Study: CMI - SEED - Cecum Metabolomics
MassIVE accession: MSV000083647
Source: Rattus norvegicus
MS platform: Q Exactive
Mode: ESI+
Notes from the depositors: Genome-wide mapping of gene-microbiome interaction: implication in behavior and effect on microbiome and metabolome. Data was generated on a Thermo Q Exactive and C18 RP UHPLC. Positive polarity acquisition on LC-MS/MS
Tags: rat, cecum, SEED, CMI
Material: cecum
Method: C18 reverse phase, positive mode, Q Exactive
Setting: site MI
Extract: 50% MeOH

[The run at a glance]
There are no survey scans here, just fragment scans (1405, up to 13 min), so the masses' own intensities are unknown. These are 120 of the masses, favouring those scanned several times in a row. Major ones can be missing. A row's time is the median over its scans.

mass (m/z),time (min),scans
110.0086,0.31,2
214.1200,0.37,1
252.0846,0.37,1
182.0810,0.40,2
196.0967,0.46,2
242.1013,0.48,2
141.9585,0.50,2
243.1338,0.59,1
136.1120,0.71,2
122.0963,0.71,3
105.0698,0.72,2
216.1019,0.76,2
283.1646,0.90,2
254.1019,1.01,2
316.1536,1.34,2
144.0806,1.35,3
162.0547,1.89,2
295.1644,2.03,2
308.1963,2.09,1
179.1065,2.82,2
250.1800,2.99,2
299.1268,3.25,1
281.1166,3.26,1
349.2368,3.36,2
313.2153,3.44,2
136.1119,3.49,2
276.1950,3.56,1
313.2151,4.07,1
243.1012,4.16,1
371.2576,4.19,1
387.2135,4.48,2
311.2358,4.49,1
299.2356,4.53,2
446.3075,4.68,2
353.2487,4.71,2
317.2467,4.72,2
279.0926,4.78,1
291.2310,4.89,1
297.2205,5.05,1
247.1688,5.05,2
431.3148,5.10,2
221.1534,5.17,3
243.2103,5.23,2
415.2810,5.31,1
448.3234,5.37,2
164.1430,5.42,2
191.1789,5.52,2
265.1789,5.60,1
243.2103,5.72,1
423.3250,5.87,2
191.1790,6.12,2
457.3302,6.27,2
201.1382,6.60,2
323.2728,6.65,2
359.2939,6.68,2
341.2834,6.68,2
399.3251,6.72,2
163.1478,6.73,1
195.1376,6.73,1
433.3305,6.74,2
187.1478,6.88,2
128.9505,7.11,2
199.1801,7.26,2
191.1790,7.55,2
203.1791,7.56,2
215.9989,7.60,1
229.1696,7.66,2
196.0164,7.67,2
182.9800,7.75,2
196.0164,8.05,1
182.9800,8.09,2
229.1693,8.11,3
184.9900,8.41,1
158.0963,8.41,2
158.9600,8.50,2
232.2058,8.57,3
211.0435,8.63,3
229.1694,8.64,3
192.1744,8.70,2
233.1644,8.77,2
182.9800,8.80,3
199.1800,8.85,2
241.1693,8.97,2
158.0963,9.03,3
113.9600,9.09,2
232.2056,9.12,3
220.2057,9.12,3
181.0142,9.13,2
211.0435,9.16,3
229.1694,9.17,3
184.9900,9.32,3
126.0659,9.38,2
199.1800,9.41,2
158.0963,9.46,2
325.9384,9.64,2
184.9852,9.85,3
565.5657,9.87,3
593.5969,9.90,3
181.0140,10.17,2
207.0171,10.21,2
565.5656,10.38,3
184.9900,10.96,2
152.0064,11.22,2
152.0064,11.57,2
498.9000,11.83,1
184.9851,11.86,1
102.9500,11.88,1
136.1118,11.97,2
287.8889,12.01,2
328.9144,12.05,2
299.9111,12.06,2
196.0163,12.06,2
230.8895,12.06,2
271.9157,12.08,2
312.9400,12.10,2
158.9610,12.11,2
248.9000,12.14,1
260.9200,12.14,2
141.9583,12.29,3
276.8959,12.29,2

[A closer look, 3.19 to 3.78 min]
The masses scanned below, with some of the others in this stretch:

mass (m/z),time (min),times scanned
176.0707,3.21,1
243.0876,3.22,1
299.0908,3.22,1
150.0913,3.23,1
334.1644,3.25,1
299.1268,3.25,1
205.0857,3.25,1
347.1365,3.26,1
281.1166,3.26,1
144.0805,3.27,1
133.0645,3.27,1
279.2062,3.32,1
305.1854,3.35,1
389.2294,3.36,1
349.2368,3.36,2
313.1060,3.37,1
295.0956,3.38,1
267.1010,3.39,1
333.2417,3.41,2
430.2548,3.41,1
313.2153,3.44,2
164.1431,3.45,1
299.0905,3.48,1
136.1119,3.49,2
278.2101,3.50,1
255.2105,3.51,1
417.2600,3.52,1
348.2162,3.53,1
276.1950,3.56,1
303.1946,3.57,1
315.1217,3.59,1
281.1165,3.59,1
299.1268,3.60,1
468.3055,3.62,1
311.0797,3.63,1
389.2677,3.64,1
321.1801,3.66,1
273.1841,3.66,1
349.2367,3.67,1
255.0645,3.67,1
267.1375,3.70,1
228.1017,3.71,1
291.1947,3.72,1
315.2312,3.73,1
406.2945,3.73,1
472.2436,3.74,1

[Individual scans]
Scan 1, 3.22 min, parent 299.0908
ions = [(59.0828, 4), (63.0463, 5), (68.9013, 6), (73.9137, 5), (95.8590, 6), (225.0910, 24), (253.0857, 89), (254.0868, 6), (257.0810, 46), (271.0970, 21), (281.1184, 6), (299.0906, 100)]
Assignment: The ion is C17H15O5+.
Annotated peaks: 299.0906 precursor | 271.0970 C16H15O4+ | 257.0810 C15H13O4+ | 253.0857 C16H13O3+ | 225.0910 C15H13O2+

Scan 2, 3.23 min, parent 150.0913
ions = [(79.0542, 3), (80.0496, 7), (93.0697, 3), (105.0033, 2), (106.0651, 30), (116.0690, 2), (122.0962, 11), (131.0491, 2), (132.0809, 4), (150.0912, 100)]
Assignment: The ion is C9H12NO+.
Annotated peaks: 150.0912 precursor | 132.0809 C9H10N+ | 122.0962 C8H12N+ | 106.0651 C7H8N+ | 93.0697 C7H9+ | 80.0496 C5H6N+ | 79.0542 C6H7+

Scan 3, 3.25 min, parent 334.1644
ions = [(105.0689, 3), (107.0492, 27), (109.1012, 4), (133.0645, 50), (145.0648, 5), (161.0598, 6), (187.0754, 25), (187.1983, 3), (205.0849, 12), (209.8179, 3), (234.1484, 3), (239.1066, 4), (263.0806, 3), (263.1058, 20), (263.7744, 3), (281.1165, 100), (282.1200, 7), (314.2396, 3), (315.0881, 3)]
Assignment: Ion C18H24NO5+, likely [M+NH4]+ of C18H20O5; structure open.
Annotated peaks: 281.1165 C18H17O3+ | 263.1058 C18H15O2+ | 205.0849 C12H13O3+ | 187.0754 C12H11O2+ | 161.0598 C10H9O2+ | 145.0648 C10H9O+ | 133.0645 C9H9O+ | 107.0492 C7H7O+

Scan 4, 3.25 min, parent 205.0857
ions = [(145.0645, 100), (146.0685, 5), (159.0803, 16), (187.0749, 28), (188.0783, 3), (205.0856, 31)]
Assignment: The ion is C12H13O3+.
Annotated peaks: 205.0856 precursor | 187.0749 C12H11O2+ | 159.0803 C11H11O+ | 145.0645 C10H9O+

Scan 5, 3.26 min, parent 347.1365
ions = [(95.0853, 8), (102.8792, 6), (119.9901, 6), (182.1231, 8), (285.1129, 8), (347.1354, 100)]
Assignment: The ion is C19H20N2NaO3+. This ion alone may not settle the call.

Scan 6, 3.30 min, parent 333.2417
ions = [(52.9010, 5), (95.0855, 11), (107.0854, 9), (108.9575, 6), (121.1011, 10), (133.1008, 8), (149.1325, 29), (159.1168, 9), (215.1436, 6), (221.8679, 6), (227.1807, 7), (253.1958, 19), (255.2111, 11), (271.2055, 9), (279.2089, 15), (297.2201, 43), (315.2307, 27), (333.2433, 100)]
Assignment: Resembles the [M+H-H2O]+ spectrum of 5,9-dimethyltetracyclo[11.2.1.0,.0,]hexadecane-5,14-dicarboxylic acid (CC1(C(=O)O)CCCC2(C)C3CCC4CC3(CCC12)CC4C(=O)O, m/z 317.2111); the precursor differs by +CH4. That gives C21H33O3+. The scaffold is a hypothesis.
Annotated peaks: 333.2433 precursor | 315.2307 C21H31O2+ | 297.2201 C21H29O+ | 271.2055 C19H27O+ | 255.2111 C19H27+ | 215.1436 C15H19O+ | 159.1168 C12H15+ | 149.1325 C11H17+ | 133.1008 C10H13+ | 121.1011 C9H13+ | 107.0854 C8H11+ | 95.0855 C7H11+

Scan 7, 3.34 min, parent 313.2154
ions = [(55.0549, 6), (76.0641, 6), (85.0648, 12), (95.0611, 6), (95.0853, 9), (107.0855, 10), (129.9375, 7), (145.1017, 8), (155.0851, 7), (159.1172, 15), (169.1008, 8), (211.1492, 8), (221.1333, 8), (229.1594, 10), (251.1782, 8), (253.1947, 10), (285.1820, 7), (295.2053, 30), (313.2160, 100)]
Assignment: The ion is C21H29O2+. Likely class: Steroids and steroid derivatives.
Chance of each structure: Dydrogesterone, CC(=O)C1CCC2C3=CC=C4CC(=O)CCC4(C)C3CCC12C as [M+H]+ (in silico) (14%) | CC(=O)C1CCC2C3CC(=O)C4CC(=O)CCC4(C)C3CCC12C as [M+H-H2O]+ (4%) | not listed (82%)
Annotated peaks: 313.2160 precursor | 295.2053 C21H27O+ | 253.1947 C19H25+ | 251.1782 C19H23+ | 169.1008 C13H13+ | 159.1172 C12H15+ | 155.0851 C12H11+ | 145.1017 C11H13+ | 107.0855 C8H11+ | 95.0853 C7H11+ | 85.0648 C5H9O+ | 55.0549 C4H7+

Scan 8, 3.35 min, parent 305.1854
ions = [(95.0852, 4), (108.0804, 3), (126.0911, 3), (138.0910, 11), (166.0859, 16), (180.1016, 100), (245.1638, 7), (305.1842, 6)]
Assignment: The ion is C17H25N2O3+.
Annotated peaks: 305.1842 precursor | 245.1638 C15H21N2O+ | 180.1016 C10H14NO2+ | 166.0859 C9H12NO2+ | 138.0910 C8H12NO+ | 95.0852 C7H11+

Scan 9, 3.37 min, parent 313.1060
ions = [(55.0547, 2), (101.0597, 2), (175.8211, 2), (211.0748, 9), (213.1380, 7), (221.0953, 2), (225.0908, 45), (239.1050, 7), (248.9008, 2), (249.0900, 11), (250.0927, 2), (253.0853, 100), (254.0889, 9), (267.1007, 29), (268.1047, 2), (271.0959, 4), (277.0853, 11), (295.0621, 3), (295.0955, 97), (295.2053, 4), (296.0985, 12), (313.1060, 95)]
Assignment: Ion C18H17O5+, likely [M+H]+ of C18H16O5; structure open.
Annotated peaks: 313.1060 precursor | 295.0955 C18H15O4+ | 277.0853 C18H13O3+ | 267.1007 C17H15O3+ | 253.0853 C16H13O3+ | 249.0900 C17H13O2+ | 225.0908 C15H13O2+ | 211.0748 C14H11O2+

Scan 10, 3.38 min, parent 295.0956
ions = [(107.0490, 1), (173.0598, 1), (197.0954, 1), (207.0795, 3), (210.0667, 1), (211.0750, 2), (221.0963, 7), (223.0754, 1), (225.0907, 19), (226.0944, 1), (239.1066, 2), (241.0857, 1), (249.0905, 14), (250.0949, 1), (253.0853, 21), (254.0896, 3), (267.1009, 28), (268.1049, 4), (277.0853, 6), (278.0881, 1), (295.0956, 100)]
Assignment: Elutes with scan 9, and the two masses fit one molecule, C18H16O5, as [M+H]+ there and [M+H-H2O]+ here. So this ion is probably C18H15O4+.
Annotated peaks: 295.0956 precursor | 277.0853 C18H13O3+ | 267.1009 C17H15O3+ | 253.0853 C16H13O3+ | 249.0905 C17H13O2+ | 239.1066 C16H15O2+ | 225.0907 C15H13O2+ | 221.0963 C16H13O+ | 211.0750 C14H11O2+ | 207.0795 C15H11O+

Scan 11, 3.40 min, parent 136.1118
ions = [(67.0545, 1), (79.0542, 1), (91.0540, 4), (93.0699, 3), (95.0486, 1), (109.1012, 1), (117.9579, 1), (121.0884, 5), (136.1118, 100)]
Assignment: The ion is C9H14N+.
Annotated peaks: 136.1118 precursor | 121.0884 C8H11N+• | 109.1012 C8H13+ | 93.0699 C7H9+ | 91.0540 C7H7+ | 79.0542 C6H7+ | 67.0545 C5H7+

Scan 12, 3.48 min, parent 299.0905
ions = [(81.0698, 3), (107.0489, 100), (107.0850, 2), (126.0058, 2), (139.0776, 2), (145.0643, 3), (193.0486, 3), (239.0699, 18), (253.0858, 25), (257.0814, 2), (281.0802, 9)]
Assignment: The ion is C17H15O5+.
Annotated peaks: 281.0802 C17H13O4+ | 253.0858 C16H13O3+ | 239.0699 C15H11O3+ | 107.0489 C7H7O+

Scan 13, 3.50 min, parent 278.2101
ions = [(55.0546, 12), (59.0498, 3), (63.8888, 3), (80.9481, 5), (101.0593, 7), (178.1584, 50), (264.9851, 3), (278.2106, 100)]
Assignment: The ion is C17H28NO2+.
Annotated peaks: 278.2106 precursor | 178.1584 C12H20N+ | 101.0593 C5H9O2+ | 59.0498 C3H7O+ | 55.0546 C4H7+

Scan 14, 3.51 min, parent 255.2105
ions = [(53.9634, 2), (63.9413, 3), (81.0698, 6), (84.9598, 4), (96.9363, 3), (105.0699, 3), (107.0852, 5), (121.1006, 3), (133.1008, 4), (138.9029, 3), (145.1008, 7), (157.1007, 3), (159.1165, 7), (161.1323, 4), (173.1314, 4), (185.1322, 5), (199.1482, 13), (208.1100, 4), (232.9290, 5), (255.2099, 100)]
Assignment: The ion is C19H27+. Likely class: Steroids and steroid derivatives.
Chance of each structure for C19H30O2 [M+H-2H2O]+: CC12CCC3C(CCC4CC(O)CCC43C)C1=CCC2O (13%) | CC12C=CCC1C1C(O)CC3CC(O)CCC3(C)C1CC2 (6%) | not listed (81%)
Annotated peaks: 255.2099 precursor | 199.1482 C15H19+ | 185.1322 C14H17+ | 173.1314 C13H17+ | 161.1323 C12H17+ | 159.1165 C12H15+ | 157.1007 C12H13+ | 145.1008 C11H13+ | 133.1008 C10H13+ | 121.1006 C9H13+ | 107.0852 C8H11+ | 105.0699 C8H9+ | 81.0698 C6H9+

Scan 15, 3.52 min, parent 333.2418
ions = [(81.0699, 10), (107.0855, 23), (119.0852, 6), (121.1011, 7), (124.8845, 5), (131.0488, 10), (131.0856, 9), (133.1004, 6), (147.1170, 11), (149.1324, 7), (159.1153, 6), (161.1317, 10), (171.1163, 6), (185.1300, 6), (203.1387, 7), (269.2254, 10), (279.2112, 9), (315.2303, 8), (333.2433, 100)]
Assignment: The ion is C21H33O3+. Likely class: Steroids and steroid derivatives.
Annotated peaks: 333.2433 precursor | 315.2303 C21H31O2+ | 279.2112 C21H27+ | 269.2254 C20H29+ | 171.1163 C13H15+ | 161.1317 C12H17+ | 149.1324 C11H17+ | 147.1170 C11H15+ | 133.1004 C10H13+ | 131.0856 C10H11+ | 131.0488 C9H7O+ | 121.1011 C9H13+ | 119.0852 C9H11+ | 107.0855 C8H11+ | 81.0699 C6H9+

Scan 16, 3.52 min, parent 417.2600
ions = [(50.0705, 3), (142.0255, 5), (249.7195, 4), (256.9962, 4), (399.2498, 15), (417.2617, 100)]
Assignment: Best ion formula, uncertain: C23H38NaO5+.
Chance of each structure for C23H38O5 [M+Na]+: CCCC(C)(C)CCC(O)C=CC1C(O)CC(=O)C1CC=CCCCC(=O)O (12%) | Butaprost (free acid), CCCC1(C(O)CC=CC2C(O)CC(=O)C2CCCCCCC(=O)O)CCC1 (5%) | not listed (83%)
Annotated peaks: 417.2617 precursor | 399.2498 C23H36NaO4+ | 142.0255 C6H6O4+•

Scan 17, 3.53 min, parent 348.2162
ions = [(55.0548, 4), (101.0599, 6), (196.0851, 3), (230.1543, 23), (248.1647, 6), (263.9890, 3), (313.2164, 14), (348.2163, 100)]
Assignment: The ion is C20H30NO4+.
Annotated peaks: 348.2163 precursor | 248.1647 C15H22NO2+ | 230.1543 C15H20NO+ | 101.0599 C5H9O2+ | 55.0548 C4H7+

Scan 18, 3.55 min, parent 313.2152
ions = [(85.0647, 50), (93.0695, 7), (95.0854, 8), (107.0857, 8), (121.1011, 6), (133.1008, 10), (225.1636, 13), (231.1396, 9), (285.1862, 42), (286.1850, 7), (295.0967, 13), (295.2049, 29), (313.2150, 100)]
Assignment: The ion is C21H29O2+. Likely class: Steroids and steroid derivatives.
Chance of each structure for C21H28O2 [M+H]+: dydrogesterone, CC(=O)C1CCC2C3C=CC4=CC(=O)CCC4(C)C3CCC12C (37%) | CC(=O)C1CCC2C3C(=O)C=C4C=CCCC4(C)C3CCC12C (15%) | CC(=O)C1CCC2C3CC=C4C=CCCC4(C)C3C(=O)CC12C (12%) | CC(=O)C1CCC2C3CC(=O)C4=CC=CCC4(C)C3CCC12C (7%) | CC(=O)C1CCC2C3C=CC4=CCC(=O)CC4(C)C3CCC12C (4%) | not listed (25%)
Annotated peaks: 313.2150 precursor | 295.2049 C21H27O+ | 225.1636 C17H21+ | 133.1008 C10H13+ | 121.1011 C9H13+ | 107.0857 C8H11+ | 95.0854 C7H11+ | 93.0695 C7H9+ | 85.0647 C5H9O+

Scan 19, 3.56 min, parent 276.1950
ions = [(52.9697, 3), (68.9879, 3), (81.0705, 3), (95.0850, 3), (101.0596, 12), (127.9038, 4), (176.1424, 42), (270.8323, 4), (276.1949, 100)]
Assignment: The ion is C17H26NO2+.
Annotated peaks: 276.1949 precursor | 176.1424 C12H18N+ | 101.0596 C5H9O2+ | 95.0850 C7H11+ | 81.0705 C6H9+

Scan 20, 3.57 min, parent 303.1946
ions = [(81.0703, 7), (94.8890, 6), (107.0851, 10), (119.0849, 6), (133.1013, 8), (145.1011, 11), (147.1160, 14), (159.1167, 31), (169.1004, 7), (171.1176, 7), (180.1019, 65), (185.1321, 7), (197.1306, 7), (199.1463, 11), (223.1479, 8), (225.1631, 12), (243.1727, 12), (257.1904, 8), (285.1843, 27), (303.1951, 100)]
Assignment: The ion is C19H27O3+.
Chance of each structure for C19H26O3 [M+H]+: CC12CCC(O)CC1=CCC1C2CCC2(C)C(=O)C3OC3C12 (13%) | CC12CCC3C(CCC4CC(=O)C5CC43CO5)C1CCC2=O (12%) | CC12CCC3C(CCC4C(=O)C(=O)CCC43C)C1CCC2=O (11%) | CC12C(=O)CCC1C1CCC3CC(=O)CCC3(C)C1CC2=O (6%) | not listed (58%)
Annotated peaks: 303.1951 precursor | 285.1843 C19H25O2+ | 257.1904 C18H25O+ | 225.1631 C17H21+ | 223.1479 C17H19+ | 185.1321 C14H17+ | 169.1004 C13H13+ | 159.1167 C12H15+ | 147.1160 C11H15+ | 145.1011 C11H13+ | 133.1013 C10H13+ | 119.0849 C9H11+ | 107.0851 C8H11+ | 81.0703 C6H9+

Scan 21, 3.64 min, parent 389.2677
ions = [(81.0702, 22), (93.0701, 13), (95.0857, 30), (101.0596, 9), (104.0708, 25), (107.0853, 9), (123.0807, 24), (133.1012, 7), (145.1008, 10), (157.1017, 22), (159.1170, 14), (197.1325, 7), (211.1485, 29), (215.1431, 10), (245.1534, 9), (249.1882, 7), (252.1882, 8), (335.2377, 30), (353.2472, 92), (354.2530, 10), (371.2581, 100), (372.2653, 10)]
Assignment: The ion is C24H37O4+. Likely class: Steroids and steroid derivatives.
Annotated peaks: 371.2581 C24H35O3+ | 353.2472 C24H33O2+ | 335.2377 C24H31O+ | 245.1534 C16H21O2+ | 215.1431 C15H19O+ | 211.1485 C16H19+ | 197.1325 C15H17+ | 159.1170 C12H15+ | 157.1017 C12H13+ | 145.1008 C11H13+ | 133.1012 C10H13+ | 123.0807 C8H11O+ | 107.0853 C8H11+ | 101.0596 C5H9O2+ | 95.0857 C7H11+ | 93.0701 C7H9+ | 81.0702 C6H9+

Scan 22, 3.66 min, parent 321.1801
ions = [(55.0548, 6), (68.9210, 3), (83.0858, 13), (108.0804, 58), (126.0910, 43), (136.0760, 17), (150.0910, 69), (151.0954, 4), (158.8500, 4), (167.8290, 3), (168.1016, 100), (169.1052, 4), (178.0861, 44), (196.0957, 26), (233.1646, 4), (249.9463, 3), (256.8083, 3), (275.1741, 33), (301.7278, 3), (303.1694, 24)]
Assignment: Ion C17H25N2O4+, likely [M+H]+ of C17H24N2O4; structure open.
Annotated peaks: 303.1694 C17H23N2O3+ | 275.1741 C16H23N2O2+ | 196.0957 C10H14NO3+ | 178.0861 C10H12NO2+ | 168.1016 C9H14NO2+ | 150.0910 C9H12NO+ | 136.0760 C8H10NO+ | 126.0910 C7H12NO+ | 108.0804 C7H10N+ | 83.0858 C6H11+ | 55.0548 C4H7+

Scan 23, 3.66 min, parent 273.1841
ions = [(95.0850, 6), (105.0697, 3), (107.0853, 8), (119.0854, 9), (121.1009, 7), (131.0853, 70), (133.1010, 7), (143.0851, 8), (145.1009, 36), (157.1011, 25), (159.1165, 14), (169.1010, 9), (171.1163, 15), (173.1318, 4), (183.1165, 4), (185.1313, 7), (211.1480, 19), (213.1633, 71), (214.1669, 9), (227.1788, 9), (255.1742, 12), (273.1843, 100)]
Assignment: The ion is C18H25O2+.
Annotated peaks: 273.1843 precursor | 255.1742 C18H23O+ | 227.1788 C17H23+ | 213.1633 C16H21+ | 211.1480 C16H19+ | 185.1313 C14H17+ | 183.1165 C14H15+ | 173.1318 C13H17+ | 171.1163 C13H15+ | 169.1010 C13H13+ | 159.1165 C12H15+ | 157.1011 C12H13+ | 145.1009 C11H13+ | 143.0851 C11H11+ | 133.1010 C10H13+ | 131.0853 C10H11+ | 121.1009 C9H13+ | 119.0854 C9H11+ | 107.0853 C8H11+ | 105.0697 C8H9+ | 95.0850 C7H11+

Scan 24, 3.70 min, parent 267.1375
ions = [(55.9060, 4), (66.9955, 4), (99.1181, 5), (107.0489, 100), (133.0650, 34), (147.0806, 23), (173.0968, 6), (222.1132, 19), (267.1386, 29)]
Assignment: Ion C18H19O2+, likely [M+H]+ of C18H18O2; structure open.
Chance of each structure for C18H18O2 [M+H]+: 4b,5,6,10b,11,12-hexahydrochrysene-2,8-diol, Oc1ccc2c(c1)CCC1c3ccc(O)cc3CCC21 (8%) | Oc1ccc2c(c1)CCC1(C2)Cc2ccc(O)cc2C1 (5%) | Oc1ccc2c(c1)CC1(CC2)Cc2ccc(O)cc2C1 (4%) | not listed (83%)
Annotated peaks: 267.1386 precursor | 173.0968 C12H13O+ | 147.0806 C10H11O+ | 133.0650 C9H9O+ | 107.0489 C7H7O+

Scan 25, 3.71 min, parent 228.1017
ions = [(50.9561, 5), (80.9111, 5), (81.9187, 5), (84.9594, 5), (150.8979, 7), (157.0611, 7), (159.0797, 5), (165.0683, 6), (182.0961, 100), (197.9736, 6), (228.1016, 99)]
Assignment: The ion is C14H14NO2+. This scan alone may not settle the call.
Annotated peaks: 228.1016 precursor | 182.0961 C13H12N+ | 159.0797 C11H11O+

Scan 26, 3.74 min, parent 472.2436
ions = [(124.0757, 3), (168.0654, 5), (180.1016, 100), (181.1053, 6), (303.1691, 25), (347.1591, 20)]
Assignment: Tentative formulas, best first: C25H34N3O6+ 0.49. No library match.

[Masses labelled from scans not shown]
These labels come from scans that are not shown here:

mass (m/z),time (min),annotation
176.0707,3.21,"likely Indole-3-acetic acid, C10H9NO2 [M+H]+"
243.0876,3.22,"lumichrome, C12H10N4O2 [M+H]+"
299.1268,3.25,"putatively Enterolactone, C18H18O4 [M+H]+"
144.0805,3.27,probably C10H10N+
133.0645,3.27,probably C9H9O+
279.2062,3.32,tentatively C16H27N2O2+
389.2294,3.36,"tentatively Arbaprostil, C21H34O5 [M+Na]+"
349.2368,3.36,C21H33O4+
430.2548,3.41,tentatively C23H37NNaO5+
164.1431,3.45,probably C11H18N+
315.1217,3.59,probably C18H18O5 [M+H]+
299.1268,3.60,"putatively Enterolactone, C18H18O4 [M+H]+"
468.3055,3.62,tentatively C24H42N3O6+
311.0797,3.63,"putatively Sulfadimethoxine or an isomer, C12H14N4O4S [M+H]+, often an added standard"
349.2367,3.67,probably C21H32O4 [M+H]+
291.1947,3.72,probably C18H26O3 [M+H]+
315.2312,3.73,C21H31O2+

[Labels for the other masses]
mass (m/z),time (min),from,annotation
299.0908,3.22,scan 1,C17H15O5+
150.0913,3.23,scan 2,C9H12NO+
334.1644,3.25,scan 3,probably C18H20O5 [M+NH4]+
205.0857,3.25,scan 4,C12H13O3+
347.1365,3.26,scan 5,probably C19H20N2NaO3+
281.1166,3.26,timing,probably [M+H-H2O]+ of the molecule that gives 299.1268 (putatively Enterolactone)
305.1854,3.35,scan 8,C17H25N2O3+
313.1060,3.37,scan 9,probably C18H16O5 [M+H]+
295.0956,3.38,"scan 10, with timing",probably [M+H-H2O]+ of the molecule that gives 313.1060 (C18H16O5)
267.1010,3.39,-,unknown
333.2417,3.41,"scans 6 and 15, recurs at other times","C21H33O3+ (perhaps background, or a peak's tail)"
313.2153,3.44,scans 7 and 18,C21H29O2+
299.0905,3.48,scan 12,C17H15O5+
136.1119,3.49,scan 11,C9H14N+
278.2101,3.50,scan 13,C17H28NO2+
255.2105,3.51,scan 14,C19H27+
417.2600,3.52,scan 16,tentatively C23H38NaO5+
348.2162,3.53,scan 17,C20H30NO4+
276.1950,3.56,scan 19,C17H26NO2+
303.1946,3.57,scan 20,C19H27O3+
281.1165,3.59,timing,probably [M+H-H2O]+ of the molecule that gives 299.1268 (putatively Enterolactone)
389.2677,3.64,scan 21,C24H37O4+
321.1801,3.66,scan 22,probably C17H24N2O4 [M+H]+
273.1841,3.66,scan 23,C18H25O2+
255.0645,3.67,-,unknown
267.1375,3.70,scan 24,probably C18H18O2 [M+H]+
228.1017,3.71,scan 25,probably C14H14NO2+
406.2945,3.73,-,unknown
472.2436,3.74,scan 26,unknown

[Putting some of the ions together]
- At 3.25 min, 2 masses probably come from one molecule, putatively Enterolactone (C18H18O4): 299.1268 [M+H]+ and 281.1166 [M+H-H2O]+.
- At 3.37 min, 2 masses probably come from one molecule, C18H16O5: 313.1060 [M+H]+ and 295.0956 [M+H-H2O]+.
- At 3.60 min, 2 masses probably come from one molecule, putatively Enterolactone (C18H18O4): 299.1268 [M+H]+ and 281.1165 [M+H-H2O]+.